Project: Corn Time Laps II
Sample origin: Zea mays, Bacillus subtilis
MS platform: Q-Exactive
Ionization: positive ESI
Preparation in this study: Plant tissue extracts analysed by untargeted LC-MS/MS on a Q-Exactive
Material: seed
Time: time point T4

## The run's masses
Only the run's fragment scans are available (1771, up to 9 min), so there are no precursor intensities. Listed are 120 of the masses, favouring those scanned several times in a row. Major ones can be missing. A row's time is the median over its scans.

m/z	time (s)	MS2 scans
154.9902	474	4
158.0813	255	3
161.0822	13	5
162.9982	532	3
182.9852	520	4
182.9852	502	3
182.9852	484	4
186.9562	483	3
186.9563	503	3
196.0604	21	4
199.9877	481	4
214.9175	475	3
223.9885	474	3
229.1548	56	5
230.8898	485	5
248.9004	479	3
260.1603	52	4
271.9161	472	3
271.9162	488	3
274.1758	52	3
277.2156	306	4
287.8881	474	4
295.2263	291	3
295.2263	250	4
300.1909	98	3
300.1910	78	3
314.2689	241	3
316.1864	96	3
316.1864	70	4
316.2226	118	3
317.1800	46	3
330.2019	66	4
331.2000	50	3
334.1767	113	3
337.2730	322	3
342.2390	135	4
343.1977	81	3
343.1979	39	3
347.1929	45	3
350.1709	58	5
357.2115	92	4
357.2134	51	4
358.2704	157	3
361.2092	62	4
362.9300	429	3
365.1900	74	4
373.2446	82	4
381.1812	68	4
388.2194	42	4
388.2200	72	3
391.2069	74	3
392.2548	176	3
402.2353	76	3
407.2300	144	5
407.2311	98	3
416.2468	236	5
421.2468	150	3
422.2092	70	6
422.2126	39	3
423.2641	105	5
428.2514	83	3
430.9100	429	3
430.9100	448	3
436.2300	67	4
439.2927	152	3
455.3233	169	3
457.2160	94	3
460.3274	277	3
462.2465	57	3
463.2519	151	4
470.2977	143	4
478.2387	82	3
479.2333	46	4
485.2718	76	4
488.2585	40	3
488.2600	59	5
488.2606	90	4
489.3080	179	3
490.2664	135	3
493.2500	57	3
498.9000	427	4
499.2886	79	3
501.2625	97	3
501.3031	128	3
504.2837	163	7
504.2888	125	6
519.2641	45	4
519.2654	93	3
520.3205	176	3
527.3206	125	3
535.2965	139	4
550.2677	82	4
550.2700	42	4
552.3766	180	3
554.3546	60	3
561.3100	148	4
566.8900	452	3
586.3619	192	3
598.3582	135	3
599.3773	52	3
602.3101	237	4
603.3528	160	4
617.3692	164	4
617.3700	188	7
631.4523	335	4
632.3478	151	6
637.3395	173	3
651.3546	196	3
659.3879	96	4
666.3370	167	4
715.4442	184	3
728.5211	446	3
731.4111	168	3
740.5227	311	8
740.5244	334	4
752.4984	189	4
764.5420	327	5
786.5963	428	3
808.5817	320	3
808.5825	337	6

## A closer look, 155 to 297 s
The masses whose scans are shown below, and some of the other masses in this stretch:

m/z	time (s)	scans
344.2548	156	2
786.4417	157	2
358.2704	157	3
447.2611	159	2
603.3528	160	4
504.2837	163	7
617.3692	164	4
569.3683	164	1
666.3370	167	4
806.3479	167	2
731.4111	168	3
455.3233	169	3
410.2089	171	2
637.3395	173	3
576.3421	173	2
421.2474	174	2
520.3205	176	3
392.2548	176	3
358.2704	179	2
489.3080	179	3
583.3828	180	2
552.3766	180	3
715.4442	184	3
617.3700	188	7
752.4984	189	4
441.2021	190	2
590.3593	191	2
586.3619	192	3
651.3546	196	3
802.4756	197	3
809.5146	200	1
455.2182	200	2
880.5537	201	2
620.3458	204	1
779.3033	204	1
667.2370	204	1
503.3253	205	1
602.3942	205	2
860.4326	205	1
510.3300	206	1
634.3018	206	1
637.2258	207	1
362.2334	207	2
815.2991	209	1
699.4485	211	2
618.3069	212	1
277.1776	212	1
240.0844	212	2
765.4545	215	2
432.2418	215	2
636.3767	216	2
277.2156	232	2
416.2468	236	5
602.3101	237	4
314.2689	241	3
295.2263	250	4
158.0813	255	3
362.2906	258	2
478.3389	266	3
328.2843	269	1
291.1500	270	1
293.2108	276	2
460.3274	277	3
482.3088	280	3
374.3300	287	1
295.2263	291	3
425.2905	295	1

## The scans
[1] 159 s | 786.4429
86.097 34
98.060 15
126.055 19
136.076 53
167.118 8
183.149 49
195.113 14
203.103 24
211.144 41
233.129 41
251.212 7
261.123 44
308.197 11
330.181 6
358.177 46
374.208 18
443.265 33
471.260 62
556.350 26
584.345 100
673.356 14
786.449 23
Tentative composition C39H60N7O10+.
Peak formulas, by exact mass: 86.097 C5H12N+ | 98.060 C5H8NO+ | 126.055 C6H8NO2+ | 136.076 C8H10NO+ | 167.118 C9H15N2O+ | 183.149 C10H19N2O+ | 195.113 C10H15N2O2+ | 203.103 C8H15N2O4+ | 211.144 C11H19N2O2+ | 233.129 C13H17N2O2+ | 251.212 C15H27N2O+ | 261.123 C14H17N2O3+ | 308.197 C16H26N3O3+ | 330.181 C18H24N3O3+ | 786.449 C39H60N7O10+ precursor

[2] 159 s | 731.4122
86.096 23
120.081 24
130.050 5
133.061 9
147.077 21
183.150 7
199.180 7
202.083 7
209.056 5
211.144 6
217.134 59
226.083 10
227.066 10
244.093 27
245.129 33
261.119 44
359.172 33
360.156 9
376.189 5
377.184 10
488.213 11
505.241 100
Tentative composition C35H55N8O9+. A better scan would help confirm this.
Peak formulas, by exact mass: 86.096 C5H12N+ | 120.081 C8H10N+ | 130.050 C5H8NO3+ | 133.061 C4H9N2O3+ | 147.077 C5H11N2O3+ | 183.150 C10H19N2O+ | 199.180 C11H23N2O+ | 211.144 C11H19N2O2+ | 217.134 C13H17N2O+ | 227.066 C9H11N2O5+ | 245.129 C14H17N2O2+ | 261.119 C9H17N4O5+ | 488.213 C23H30N5O7+
Possible structures for C35H54N8O9 [M+H]+ (probability): CC(C)CC(N)C(=O)N1CCCC1C(=O)NC(Cc1ccccc1)C(=O)NC(CC(N)=O)C(=O)NC(CCC(N)=O)C(=O)NC(CC(C)C)C(=O)O, p=10% | other, p=90%

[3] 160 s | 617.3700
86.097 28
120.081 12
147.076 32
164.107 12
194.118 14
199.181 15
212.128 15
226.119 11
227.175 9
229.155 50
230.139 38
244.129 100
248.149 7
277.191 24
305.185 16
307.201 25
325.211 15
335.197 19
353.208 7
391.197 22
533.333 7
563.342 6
Small ions: 147.076 C5H11N2O3+, 120.081 C8H10N+, 86.097 C5H12N+. Commonly read as 86.097 (leucine or isoleucine immonium), though other structures fit.

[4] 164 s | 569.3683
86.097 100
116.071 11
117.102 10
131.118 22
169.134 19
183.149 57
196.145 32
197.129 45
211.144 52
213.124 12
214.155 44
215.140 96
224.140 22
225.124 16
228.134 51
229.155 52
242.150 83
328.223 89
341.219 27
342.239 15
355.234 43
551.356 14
Tentative composition C27H49N6O7+. A better scan would help confirm this.
Peak formulas, by exact mass: 86.097 C5H12N+ | 116.071 C5H10NO2+ | 117.102 C5H13N2O+ | 131.118 C6H15N2O+ | 169.134 C9H17N2O+ | 183.149 C10H19N2O+ | 196.145 C10H18N3O+ | 197.129 C10H17N2O2+ | 211.144 C11H19N2O2+ | 213.124 C10H17N2O3+ | 214.155 C10H20N3O2+ | 215.140 C10H19N2O3+ | 224.140 C11H18N3O2+ | 225.124 C11H17N2O3+ | 228.134 C10H18N3O3+ | 229.155 C11H21N2O3+ | 242.150 C11H20N3O3+ | 328.223 C16H30N3O4+ | 341.219 C16H29N4O4+ | 342.239 C17H32N3O4+ | 355.234 C17H31N4O4+ | 551.356 C27H47N6O6+ (loss of H2O)

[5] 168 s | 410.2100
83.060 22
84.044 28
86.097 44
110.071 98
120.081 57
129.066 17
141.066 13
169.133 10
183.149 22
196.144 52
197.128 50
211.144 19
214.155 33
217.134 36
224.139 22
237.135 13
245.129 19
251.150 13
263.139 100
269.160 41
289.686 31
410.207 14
Tentative composition C20H32N3O4S+.
Peak formulas, by exact mass: 83.060 C4H7N2+ | 84.044 C4H6NO+ | 86.097 C5H12N+ | 110.071 C5H8N3+ | 120.081 C8H10N+ | 129.066 C5H9N2O2+ | 141.066 C6H9N2O2+ | 169.133 C9H17N2O+ | 183.149 C10H19N2O+ | 196.144 C10H18N3O+ | 197.128 C10H17N2O2+ | 211.144 C11H19N2O2+ | 214.155 C10H20N3O2+ | 217.134 C13H17N2O+ | 224.139 C11H18N3O2+ | 237.135 C13H19NO3+• | 245.129 C14H17N2O2+ | 251.150 C14H21NO3+• | 263.139 C14H19N2O3+ | 410.207 C20H32N3O4S+ precursor
Possible structures for C20H31N3O4S [M+H]+ (probability): Leu-Met-Phe, CSCCC(NC(=O)C(N)CC(C)C)C(=O)NC(Cc1ccccc1)C(=O)O, p=14% | Met-Leu-Phe acetate salt, CSCCC(N)C(=O)NC(CC(C)C)C(=O)NC(Cc1ccccc1)C(=O)O, p=11% | Phe-Met-Leu, CSCCC(NC(=O)C(N)Cc1ccccc1)C(=O)NC(CC(C)C)C(=O)O, p=6% | Met-Ile-Phe, CCC(C)C(NC(=O)C(N)CCSC)C(=O)NC(Cc1ccccc1)C(=O)O, p=4% | Ile-Met-Phe, CCC(C)C(N)C(=O)NC(CCSC)C(=O)NC(Cc1ccccc1)C(=O)O, p=3% | other, p=62%

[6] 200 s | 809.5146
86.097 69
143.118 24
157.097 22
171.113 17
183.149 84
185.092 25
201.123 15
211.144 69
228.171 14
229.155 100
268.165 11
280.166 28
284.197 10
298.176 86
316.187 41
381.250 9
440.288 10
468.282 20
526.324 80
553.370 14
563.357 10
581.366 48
Tentative composition C39H69N8O10+.
Peak formulas, by exact mass: 86.097 C5H12N+ | 143.118 C7H15N2O+ | 157.097 C7H13N2O2+ | 171.113 C8H15N2O2+ | 183.149 C10H19N2O+ | 185.092 C8H13N2O3+ | 201.123 C9H17N2O3+ | 211.144 C11H19N2O2+ | 228.171 C11H22N3O2+ | 229.155 C11H21N2O3+ | 268.165 C13H22N3O3+ | 280.166 C14H22N3O3+ | 284.197 C14H26N3O3+ | 298.176 C14H24N3O4+ | 526.324 C25H44N5O7+

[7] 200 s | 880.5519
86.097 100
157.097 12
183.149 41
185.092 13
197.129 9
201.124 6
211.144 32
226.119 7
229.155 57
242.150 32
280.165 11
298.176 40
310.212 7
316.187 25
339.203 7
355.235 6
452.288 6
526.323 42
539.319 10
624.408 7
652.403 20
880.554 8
Tentative composition C42H74N9O11+.
Peak formulas, by exact mass: 86.097 C5H12N+ | 157.097 C7H13N2O2+ | 183.149 C10H19N2O+ | 185.092 C8H13N2O3+ | 197.129 C10H17N2O2+ | 201.124 C9H17N2O3+ | 211.144 C11H19N2O2+ | 226.119 C10H16N3O3+ | 229.155 C11H21N2O3+ | 242.150 C11H20N3O3+ | 280.165 C14H22N3O3+ | 298.176 C14H24N3O4+ | 310.212 C16H28N3O3+ | 880.554 C42H74N9O11+ precursor

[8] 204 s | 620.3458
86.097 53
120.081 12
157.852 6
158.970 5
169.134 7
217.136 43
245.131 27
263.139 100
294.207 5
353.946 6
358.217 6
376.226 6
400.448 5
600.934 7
Small ions: 120.081 C8H10N+, 86.097 C5H12N+. Commonly read as 86.097 (leucine or isoleucine immonium), though other structures fit.

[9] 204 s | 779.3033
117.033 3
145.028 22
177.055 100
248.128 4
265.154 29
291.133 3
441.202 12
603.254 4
C40H47N2O14+; most likely C40H46N2O14 as [M+H]+. No structure assigned. Likely class: Cinnamic acids and derivatives.
Peak formulas, by exact mass: 145.028 C9H5O2+ | 177.055 C10H9O3+ | 265.154 C14H21N2O3+ | 441.202 C24H29N2O6+

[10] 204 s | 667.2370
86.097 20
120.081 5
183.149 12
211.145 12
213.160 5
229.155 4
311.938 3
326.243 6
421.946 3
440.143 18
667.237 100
Small ions: 120.081 C8H10N+, 86.097 C5H12N+. Commonly read as 120.081 (phenylalanine immonium), 86.097 (leucine or isoleucine immonium), though other structures fit.

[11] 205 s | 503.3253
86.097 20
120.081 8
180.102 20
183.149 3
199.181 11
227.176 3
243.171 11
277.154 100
Tentative composition C27H43N4O5+. A better scan would help confirm this.
Peak formulas, by exact mass: 86.097 C5H12N+ | 120.081 C8H10N+ | 180.102 C10H14NO2+ | 199.181 C11H23N2O+ | 243.171 C12H23N2O3+ | 277.154 C15H21N2O3+

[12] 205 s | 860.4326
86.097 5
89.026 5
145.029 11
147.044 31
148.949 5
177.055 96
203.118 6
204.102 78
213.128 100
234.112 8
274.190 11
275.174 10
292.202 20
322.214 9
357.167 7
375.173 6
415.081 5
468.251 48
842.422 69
Losses from the precursor: H2O to 842.422. Small ions: 86.097 C5H12N+.

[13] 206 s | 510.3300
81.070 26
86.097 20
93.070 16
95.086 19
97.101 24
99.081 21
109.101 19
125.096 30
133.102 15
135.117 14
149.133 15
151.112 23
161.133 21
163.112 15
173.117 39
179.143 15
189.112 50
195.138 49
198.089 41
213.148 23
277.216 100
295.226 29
Small ions: 173.117 C9H17O3+, 163.112 C11H15O+, 161.133 C12H17+, 151.112 C10H15O+, 149.133 C11H17+, 135.117 C10H15+, 133.102 C10H13+, 125.096 C8H13O+, 109.101 C8H13+, 99.081 C6H11O+, 97.101 C7H13+, 95.086 C7H11+, 93.070 C7H9+, 86.097 C5H12N+, 81.070 C6H9+. Commonly read as 86.097 (leucine or isoleucine immonium), though other structures fit.

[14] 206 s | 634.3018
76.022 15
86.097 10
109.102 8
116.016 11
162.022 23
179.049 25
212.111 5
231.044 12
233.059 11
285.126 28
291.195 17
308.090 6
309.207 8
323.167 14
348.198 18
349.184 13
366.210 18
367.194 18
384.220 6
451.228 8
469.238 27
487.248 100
C28H48N3O11S+; most likely C28H47N3O11S as [M+H]+. No structure assigned. Likely class: Carboxylic acids and derivatives.
Peak formulas, by exact mass: 76.022 C2H6NS+ | 86.097 C5H12N+ | 109.102 C8H13+ | 116.016 C4H6NOS+ | 162.022 C5H8NO3S+ | 212.111 C11H18NOS+ | 291.195 C18H27O3+ | 308.090 C10H18N3O6S+ | 309.207 C18H29O4+ | 323.167 C18H27O3S+ | 366.210 C20H32NO3S+ | 384.220 C20H34NO4S+ | 487.248 C23H39N2O7S+

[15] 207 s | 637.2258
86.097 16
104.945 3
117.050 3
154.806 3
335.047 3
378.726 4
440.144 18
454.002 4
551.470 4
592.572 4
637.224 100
Small ions: 86.097 C5H12N+. Commonly read as 86.097 (leucine or isoleucine immonium), though other structures fit. Tentative formulas, best first: C29H37N2O14+ 0.09.

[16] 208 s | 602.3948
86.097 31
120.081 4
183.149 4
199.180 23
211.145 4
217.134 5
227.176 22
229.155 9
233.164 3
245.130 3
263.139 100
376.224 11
C32H52N5O6+; most likely C32H51N5O6 as [M+H]+. No structure assigned. A better scan would help confirm this.
Peak formulas, by exact mass: 86.097 C5H12N+ | 120.081 C8H10N+ | 199.180 C11H23N2O+ | 217.134 C13H17N2O+ | 227.176 C12H23N2O2+ | 229.155 C11H21N2O3+ | 263.139 C14H19N2O3+ | 376.224 C20H30N3O4+

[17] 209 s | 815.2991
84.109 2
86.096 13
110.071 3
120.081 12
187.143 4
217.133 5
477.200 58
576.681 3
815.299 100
Small ions: 120.081 C8H10N+, 86.096 C5H12N+. Commonly read as 120.081 (phenylalanine immonium), 86.096 (leucine or isoleucine immonium), though other structures fit.

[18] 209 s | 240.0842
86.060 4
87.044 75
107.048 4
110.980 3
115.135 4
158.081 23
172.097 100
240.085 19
Small ions: 158.081 C7H12NO3+, 87.044 C4H7O2+. Tentative formulas, best first: C9H15NNaO5+ 0.16.

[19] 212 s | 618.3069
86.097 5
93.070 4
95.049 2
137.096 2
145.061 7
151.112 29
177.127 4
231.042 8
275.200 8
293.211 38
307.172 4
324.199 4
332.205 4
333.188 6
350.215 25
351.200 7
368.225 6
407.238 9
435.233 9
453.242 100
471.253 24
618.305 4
C28H48N3O10S+; most likely C28H47N3O10S as [M+H]+. No structure assigned.
Peak formulas, by exact mass: 86.097 C5H12N+ | 93.070 C7H9+ | 145.061 C5H9N2O3+ | 151.112 C10H15O+ | 177.127 C12H17O+ | 231.042 C8H11N2O4S+ | 275.200 C18H27O2+ | 293.211 C18H29O3+ | 307.172 C18H27O2S+ | 324.199 C18H30NO2S+ | 332.205 C20H30NOS+ | 333.188 C20H29O2S+ | 350.215 C20H32NO2S+ | 368.225 C20H34NO3S+ | 471.253 C23H39N2O6S+ | 618.305 C28H48N3O10S+ precursor

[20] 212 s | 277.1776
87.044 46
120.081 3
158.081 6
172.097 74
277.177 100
Tentative composition C12H25N2O5+.
Peak formulas, by exact mass: 87.044 C4H7O2+ | 120.081 C8H10N+ | 158.081 C7H12NO3+ | 172.097 C8H14NO3+ | 277.177 C12H25N2O5+ precursor

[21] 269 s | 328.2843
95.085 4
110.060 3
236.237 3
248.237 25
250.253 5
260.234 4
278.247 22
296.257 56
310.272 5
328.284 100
Tentative composition C19H38NO3+. A better scan would help confirm this.
Peak formulas, by exact mass: 95.085 C7H11+ | 110.060 C6H8NO+ | 236.237 C16H30N+ (loss of C3H8O3) | 248.237 C17H30N+ | 250.253 C17H32N+ (loss of C2H6O3) | 278.247 C18H32NO+ | 296.257 C18H34NO2+ (loss of CH4O) | 310.272 C19H36NO2+ (loss of H2O) | 328.284 C19H38NO3+ precursor

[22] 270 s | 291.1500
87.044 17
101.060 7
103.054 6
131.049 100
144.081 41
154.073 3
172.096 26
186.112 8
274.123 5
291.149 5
Tentatively N-[2-(1H-indol-3-yl)ethyl]-3-phenylprop-2-enamide, O=C(C=Cc1ccccc1)NCCc1c[nH]c2ccccc12 (C19H18N2O, [M+H]+). Likely class: Indoles and derivatives.
Peak formulas, by exact mass: 103.054 C8H7+ | 131.049 C9H7O+ | 144.081 C10H10N+ | 274.123 C19H16NO+ (loss of NH3) | 291.149 C19H19N2O+ precursor
Possible structures for C19H18N2O [M+H]+ (probability): N-[2-(1H-indol-3-yl)ethyl]-3-phenylprop-2-enamide, O=C(C=Cc1ccccc1)NCCc1c[nH]c2ccccc12, p=59% | other, p=41%

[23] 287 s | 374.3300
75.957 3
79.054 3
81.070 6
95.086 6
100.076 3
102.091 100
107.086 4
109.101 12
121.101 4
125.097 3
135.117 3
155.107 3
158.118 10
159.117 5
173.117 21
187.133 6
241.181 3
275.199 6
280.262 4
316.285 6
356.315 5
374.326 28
Small ions: 109.101 C8H13+, 95.086 C7H11+, 81.070 C6H9+.

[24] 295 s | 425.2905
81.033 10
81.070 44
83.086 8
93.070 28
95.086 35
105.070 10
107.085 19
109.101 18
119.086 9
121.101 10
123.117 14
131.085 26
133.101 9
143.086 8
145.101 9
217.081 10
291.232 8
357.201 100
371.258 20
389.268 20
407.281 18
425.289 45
C24H41O6+; most likely C24H40O6 as [M+H]+. No structure assigned.
Peak formulas, by exact mass: 81.033 C5H5O+ | 81.070 C6H9+ | 83.086 C6H11+ | 93.070 C7H9+ | 95.086 C7H11+ | 105.070 C8H9+ | 107.085 C8H11+ | 109.101 C8H13+ | 119.086 C9H11+ | 121.101 C9H13+ | 123.117 C9H15+ | 131.085 C10H11+ | 133.101 C10H13+ | 143.086 C11H11+ | 145.101 C11H13+ | 291.232 C19H31O2+ | 371.258 C24H35O3+ (loss of 3 H2O) | 389.268 C24H37O4+ (loss of 2 H2O) | 407.281 C24H39O5+ (loss of H2O) | 425.289 C24H41O6+ precursor

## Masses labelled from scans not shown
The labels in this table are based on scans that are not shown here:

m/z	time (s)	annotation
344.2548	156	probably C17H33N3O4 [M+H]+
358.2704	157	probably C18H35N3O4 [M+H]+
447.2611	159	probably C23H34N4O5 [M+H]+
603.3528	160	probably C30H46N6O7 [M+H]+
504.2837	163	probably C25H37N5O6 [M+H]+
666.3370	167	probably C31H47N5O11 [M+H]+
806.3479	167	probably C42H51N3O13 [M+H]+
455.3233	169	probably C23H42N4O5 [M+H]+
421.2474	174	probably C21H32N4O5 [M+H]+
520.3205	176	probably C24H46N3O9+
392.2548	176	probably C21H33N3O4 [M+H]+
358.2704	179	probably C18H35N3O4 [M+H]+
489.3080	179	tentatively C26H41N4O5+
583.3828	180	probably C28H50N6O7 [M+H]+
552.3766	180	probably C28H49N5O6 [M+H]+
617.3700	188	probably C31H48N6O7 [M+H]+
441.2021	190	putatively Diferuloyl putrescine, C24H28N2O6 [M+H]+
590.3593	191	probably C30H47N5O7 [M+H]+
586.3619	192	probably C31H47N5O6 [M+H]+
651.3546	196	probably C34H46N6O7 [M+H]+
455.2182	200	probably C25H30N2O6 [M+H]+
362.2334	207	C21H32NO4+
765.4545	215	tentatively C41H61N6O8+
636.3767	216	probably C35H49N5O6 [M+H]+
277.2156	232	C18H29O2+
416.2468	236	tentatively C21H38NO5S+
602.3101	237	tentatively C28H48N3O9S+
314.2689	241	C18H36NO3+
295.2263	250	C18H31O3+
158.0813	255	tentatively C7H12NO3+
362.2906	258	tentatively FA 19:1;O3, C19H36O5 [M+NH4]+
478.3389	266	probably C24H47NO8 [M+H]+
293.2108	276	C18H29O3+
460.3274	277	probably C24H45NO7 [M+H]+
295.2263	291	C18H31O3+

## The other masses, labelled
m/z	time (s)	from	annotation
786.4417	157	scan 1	tentatively C39H60N7O10+
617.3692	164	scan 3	no label
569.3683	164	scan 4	tentatively C27H49N6O7+
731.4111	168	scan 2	tentatively C35H55N8O9+
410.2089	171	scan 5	tentatively C20H32N3O4S+
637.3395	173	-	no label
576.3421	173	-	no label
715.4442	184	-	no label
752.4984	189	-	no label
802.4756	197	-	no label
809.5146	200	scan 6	tentatively C39H69N8O10+
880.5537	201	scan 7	tentatively C42H74N9O11+
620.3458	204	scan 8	no label
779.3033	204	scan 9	probably C40H46N2O14 [M+H]+
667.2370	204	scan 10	no label
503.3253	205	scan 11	tentatively C27H43N4O5+
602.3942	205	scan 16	probably C32H51N5O6 [M+H]+
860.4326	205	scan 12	no label
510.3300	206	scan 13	no label
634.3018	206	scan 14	probably C28H47N3O11S [M+H]+
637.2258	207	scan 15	no label
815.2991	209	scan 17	no label
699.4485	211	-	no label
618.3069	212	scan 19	probably C28H47N3O10S [M+H]+
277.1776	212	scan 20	tentatively C12H25N2O5+
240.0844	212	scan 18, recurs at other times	no label (perhaps background, or a peak's tail)
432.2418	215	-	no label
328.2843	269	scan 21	tentatively C19H38NO3+
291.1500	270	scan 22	tentatively N-[2-(1H-indol-3-yl)ethyl]-3-phenylprop-2-enamide, C19H18N2O [M+H]+
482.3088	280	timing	probably [M+Na]+ of the molecule that gives 460.3274 (C24H45NO7)
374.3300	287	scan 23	no label
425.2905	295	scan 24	probably C24H40O6 [M+H]+

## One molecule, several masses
- At 277 s, 2 masses probably come from one molecule, C24H45NO7: 460.3274 [M+H]+ and 482.3088 [M+Na]+.